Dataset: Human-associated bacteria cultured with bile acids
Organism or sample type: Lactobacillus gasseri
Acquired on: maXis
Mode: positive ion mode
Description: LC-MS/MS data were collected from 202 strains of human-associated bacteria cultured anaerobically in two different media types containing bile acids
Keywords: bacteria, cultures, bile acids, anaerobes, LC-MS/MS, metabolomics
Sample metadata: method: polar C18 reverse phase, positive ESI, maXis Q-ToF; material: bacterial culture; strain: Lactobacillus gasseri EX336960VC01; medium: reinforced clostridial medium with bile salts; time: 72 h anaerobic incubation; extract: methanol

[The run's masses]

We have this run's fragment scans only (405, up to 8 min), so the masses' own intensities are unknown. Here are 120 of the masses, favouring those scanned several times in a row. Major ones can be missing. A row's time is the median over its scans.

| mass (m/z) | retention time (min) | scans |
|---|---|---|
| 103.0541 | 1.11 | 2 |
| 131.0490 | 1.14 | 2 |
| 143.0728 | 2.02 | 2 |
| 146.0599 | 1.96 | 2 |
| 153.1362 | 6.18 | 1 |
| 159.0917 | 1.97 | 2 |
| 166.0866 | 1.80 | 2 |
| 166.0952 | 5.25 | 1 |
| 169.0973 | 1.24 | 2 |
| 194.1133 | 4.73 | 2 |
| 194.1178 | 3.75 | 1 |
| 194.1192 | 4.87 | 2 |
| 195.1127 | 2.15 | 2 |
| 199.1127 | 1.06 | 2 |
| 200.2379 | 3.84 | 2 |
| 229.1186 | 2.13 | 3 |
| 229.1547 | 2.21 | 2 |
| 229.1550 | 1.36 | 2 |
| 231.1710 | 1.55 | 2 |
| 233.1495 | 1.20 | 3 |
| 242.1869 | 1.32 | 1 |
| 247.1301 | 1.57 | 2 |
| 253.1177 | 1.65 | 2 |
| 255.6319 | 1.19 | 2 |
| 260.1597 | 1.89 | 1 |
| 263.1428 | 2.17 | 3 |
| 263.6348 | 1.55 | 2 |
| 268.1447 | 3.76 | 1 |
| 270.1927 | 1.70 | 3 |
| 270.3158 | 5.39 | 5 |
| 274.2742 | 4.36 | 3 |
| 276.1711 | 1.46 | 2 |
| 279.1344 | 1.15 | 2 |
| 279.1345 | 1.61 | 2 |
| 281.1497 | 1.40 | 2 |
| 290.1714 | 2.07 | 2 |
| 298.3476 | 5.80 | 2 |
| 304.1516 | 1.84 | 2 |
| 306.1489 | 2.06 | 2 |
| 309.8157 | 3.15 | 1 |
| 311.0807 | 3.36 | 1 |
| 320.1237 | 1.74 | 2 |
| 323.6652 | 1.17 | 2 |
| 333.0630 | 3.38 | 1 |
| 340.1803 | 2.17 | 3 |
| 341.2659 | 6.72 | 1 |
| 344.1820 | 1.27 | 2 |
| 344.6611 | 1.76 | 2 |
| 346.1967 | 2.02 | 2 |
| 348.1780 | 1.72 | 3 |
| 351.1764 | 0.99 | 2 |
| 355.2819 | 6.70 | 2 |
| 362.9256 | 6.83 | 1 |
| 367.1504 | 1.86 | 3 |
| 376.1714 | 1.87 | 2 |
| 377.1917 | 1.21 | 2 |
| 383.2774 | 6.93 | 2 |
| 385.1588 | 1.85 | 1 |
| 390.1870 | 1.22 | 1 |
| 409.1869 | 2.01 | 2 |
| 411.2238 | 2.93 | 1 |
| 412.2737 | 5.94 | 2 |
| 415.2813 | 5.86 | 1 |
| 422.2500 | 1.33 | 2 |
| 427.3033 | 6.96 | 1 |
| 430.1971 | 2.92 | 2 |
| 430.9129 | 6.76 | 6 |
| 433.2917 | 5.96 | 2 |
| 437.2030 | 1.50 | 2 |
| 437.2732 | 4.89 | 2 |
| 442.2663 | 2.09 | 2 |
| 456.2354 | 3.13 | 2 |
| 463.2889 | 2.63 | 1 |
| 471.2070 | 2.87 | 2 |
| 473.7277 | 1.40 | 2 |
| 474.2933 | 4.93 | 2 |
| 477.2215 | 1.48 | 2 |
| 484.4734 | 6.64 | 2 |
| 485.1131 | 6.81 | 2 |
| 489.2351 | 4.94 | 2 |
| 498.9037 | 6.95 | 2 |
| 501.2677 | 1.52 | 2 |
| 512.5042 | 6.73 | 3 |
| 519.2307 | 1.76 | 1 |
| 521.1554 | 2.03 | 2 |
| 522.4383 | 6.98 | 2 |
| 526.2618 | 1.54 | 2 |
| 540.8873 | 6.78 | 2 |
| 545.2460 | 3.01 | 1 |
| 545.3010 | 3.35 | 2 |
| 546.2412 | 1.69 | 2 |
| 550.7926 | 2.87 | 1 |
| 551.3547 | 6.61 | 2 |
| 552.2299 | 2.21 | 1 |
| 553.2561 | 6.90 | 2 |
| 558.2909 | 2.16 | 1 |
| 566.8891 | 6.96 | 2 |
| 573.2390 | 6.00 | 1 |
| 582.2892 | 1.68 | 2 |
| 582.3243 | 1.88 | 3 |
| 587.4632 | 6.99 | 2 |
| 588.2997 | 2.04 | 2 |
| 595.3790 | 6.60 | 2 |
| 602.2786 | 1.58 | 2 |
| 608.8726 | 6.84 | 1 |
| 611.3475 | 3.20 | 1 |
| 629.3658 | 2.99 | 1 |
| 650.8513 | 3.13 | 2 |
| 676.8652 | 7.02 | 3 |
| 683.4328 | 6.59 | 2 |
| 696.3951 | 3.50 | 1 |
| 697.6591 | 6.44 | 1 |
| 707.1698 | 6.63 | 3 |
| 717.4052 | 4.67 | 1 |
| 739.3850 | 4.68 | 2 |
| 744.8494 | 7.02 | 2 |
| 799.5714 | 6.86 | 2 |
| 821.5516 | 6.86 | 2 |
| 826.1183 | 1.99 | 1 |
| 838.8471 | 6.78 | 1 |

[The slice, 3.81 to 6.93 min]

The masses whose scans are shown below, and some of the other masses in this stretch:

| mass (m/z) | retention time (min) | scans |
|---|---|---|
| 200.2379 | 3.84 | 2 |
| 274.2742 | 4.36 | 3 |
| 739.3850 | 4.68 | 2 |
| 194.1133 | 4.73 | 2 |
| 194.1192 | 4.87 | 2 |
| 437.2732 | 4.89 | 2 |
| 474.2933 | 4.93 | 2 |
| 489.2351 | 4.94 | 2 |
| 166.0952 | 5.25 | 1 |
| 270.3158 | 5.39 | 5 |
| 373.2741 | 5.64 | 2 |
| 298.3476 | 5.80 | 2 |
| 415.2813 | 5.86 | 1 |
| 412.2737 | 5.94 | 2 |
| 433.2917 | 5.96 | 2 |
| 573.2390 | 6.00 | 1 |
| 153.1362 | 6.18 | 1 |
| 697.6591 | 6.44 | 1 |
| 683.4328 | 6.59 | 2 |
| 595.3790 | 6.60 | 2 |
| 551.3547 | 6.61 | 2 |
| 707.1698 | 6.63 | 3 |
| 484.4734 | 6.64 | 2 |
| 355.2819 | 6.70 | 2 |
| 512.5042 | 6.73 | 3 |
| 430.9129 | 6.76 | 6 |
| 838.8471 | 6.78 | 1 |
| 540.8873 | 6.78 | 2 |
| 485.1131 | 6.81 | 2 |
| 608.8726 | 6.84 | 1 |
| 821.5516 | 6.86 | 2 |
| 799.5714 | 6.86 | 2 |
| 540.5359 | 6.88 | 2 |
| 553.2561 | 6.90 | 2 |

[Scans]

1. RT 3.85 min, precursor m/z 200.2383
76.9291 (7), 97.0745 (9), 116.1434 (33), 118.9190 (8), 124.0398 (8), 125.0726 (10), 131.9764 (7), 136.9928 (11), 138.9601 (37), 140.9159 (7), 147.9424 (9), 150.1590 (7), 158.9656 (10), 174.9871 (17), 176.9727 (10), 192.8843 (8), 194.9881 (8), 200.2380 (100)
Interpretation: Ion formula probably C13H30N+. A better scan would help confirm this.

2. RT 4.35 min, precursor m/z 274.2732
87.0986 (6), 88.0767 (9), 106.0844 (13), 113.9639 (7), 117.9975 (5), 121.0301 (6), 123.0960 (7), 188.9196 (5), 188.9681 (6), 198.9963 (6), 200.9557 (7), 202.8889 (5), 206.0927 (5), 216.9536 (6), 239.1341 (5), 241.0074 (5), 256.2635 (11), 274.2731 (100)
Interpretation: Composition C16H36NO2+; not identified further. A better scan would help confirm this.

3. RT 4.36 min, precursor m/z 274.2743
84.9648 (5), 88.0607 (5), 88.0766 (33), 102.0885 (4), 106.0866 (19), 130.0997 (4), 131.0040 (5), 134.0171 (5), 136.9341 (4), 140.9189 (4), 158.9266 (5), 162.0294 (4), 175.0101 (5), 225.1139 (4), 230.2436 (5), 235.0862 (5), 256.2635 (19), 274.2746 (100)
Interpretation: Tentatively Lauryldiethanolamine, CCCCCCCCCCCCN(CCO)CCO or a related isomer (C16H35NO2, [M+H]+).

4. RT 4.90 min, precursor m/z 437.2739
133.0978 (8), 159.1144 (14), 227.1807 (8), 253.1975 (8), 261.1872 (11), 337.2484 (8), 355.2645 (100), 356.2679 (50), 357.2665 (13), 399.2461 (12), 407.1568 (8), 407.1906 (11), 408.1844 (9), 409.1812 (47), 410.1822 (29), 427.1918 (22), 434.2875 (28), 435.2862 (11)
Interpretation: Ion formula probably C25H41O4S+. A better scan would help confirm this. Some main peaks are unassigned, so the spectrum may be mixed.

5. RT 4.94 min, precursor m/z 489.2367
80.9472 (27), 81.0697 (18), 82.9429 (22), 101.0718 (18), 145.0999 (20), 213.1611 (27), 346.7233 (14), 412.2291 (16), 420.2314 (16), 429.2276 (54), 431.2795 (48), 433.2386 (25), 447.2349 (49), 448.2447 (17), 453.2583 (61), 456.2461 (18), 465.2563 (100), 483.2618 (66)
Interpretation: Precursor loses HCl to 453.2583. By mass alone: 101.0718 C4H9N2O+, 81.0697 C6H9+.

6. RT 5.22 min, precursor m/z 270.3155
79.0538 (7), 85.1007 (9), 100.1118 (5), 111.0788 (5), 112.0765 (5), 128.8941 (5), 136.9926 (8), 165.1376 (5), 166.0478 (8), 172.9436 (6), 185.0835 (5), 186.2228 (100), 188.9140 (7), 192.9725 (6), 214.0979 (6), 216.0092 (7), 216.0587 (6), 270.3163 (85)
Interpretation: Ion formula probably C18H40N+.

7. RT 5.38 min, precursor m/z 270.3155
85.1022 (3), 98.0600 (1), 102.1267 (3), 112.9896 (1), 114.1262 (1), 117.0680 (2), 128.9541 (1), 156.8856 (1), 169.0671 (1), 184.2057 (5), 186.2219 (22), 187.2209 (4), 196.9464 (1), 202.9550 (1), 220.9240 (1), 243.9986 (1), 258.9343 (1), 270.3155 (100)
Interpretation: Composition C18H40N+; not identified further. A better scan would help confirm this. (p = 0.97).
Peaks:
  184.2057: C12H26N+ (loss of C6H14)
  186.2219: C12H28N+ (loss of C6H12)
  270.3155: C18H40N+ (precursor)

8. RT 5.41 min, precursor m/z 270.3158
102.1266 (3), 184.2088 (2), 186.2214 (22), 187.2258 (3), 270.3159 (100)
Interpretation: Composition C18H40N+; not identified further. A better scan would help confirm this. (p = 0.96).
Peaks:
  186.2214: C12H28N+ (loss of C6H12)
  270.3159: C18H40N+ (precursor)

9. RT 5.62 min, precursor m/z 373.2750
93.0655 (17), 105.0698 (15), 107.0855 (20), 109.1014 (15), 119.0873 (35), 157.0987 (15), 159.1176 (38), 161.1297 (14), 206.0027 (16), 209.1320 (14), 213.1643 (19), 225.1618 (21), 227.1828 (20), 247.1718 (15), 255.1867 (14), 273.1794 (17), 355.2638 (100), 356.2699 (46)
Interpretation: Composition C24H37O3+; not identified further.

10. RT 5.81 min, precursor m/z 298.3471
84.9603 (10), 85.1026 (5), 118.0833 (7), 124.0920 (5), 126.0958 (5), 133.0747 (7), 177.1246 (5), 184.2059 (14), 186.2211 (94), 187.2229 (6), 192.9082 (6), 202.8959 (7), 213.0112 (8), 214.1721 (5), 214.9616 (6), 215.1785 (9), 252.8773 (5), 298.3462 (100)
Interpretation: Composition C20H44N+; not identified further. (p = 0.99). Likely class: Organonitrogen compounds.
Peaks:
  184.2059: C12H26N+
  186.2211: C12H28N+
  298.3462: C20H44N+ (precursor)

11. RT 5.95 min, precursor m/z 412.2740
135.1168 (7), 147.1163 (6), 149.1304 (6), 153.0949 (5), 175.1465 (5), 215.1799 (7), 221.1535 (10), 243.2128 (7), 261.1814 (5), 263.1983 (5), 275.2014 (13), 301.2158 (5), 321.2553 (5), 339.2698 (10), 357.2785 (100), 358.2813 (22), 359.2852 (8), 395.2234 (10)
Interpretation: By mass alone: 147.1163 C11H15+, 135.1168 C10H15+.

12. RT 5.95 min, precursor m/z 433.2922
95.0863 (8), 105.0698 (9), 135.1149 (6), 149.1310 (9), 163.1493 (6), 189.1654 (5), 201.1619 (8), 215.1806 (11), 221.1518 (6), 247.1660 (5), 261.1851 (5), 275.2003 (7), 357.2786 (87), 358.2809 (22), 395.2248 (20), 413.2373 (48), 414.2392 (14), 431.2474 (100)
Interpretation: Composition C24H42NaO5+; not identified further. Another ion of the same compound would help confirm this. Some main peaks are unassigned, so the spectrum may be mixed.

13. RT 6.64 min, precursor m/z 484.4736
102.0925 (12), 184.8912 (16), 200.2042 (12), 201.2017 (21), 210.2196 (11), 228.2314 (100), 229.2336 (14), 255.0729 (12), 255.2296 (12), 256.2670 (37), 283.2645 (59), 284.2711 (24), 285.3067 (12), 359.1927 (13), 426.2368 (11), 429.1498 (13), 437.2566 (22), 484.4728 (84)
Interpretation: Ion formula probably C30H62NO3+.

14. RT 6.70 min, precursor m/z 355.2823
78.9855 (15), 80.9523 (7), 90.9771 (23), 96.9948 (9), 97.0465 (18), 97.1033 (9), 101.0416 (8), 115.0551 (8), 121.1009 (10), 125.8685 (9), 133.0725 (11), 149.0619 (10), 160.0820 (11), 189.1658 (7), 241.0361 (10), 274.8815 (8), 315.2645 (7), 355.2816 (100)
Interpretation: By mass alone: 121.1009 C9H13+, 115.0551 C9H7+.

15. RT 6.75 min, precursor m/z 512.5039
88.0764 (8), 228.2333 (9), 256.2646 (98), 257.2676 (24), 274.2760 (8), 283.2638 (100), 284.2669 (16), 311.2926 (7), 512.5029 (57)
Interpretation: Composition C32H66NO3+; not identified further. (p = 0.99).
Peaks:
  88.0764: C4H10NO+
  228.2333: C14H30NO+
  256.2646: C16H34NO+
  283.2638: C18H35O2+
  311.2926: C20H39O2+
  512.5029: C32H66NO3+ (precursor)

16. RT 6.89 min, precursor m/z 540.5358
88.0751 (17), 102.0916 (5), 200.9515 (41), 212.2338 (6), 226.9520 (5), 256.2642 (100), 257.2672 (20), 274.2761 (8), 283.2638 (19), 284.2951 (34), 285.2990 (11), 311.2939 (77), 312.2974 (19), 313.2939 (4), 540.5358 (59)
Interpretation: Composition C34H70NO3+; not identified further. (p = 0.99).
Peaks:
  88.0751: C4H10NO+
  102.0916: C5H12NO+
  256.2642: C16H34NO+
  283.2638: C18H35O2+
  284.2951: C18H38NO+
  311.2939: C20H39O2+
  540.5358: C34H70NO3+ (precursor)

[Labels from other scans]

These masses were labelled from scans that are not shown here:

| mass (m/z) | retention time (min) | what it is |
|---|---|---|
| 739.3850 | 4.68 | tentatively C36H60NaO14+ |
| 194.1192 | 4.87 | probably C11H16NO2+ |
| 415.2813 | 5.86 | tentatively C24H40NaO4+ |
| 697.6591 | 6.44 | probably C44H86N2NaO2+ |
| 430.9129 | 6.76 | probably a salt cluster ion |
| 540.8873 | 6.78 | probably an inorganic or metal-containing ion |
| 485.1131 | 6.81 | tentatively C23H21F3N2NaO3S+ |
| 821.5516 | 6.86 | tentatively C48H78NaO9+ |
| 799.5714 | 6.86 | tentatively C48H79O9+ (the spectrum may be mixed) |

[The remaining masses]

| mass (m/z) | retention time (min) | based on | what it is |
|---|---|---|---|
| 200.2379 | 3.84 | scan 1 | tentatively C13H30N+ |
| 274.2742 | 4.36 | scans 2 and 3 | tentatively Lauryldiethanolamine or an isomer, C16H35NO2 [M+H]+, usually a lab contaminant |
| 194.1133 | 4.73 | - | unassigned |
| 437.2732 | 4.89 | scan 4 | tentatively C25H41O4S+ (the spectrum may be mixed) |
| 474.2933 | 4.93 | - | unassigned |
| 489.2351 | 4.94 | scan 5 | unassigned |
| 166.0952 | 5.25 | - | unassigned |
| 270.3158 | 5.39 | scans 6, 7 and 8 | tentatively C18H40N+ |
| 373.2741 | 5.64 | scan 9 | probably C24H37O3+ |
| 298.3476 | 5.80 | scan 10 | C20H44N+ |
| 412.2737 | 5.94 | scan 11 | unassigned |
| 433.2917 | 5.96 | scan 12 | probably C24H42NaO5+ (the spectrum may be mixed) |
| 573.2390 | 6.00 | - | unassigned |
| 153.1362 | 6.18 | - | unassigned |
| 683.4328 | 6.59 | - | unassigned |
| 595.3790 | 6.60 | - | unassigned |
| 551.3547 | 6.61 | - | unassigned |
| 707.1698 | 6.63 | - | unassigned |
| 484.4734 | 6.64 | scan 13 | tentatively C30H62NO3+ |
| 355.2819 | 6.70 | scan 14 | unassigned |
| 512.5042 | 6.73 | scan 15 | C32H66NO3+ |
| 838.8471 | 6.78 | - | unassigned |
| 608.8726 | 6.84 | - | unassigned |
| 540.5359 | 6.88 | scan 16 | C34H70NO3+ |
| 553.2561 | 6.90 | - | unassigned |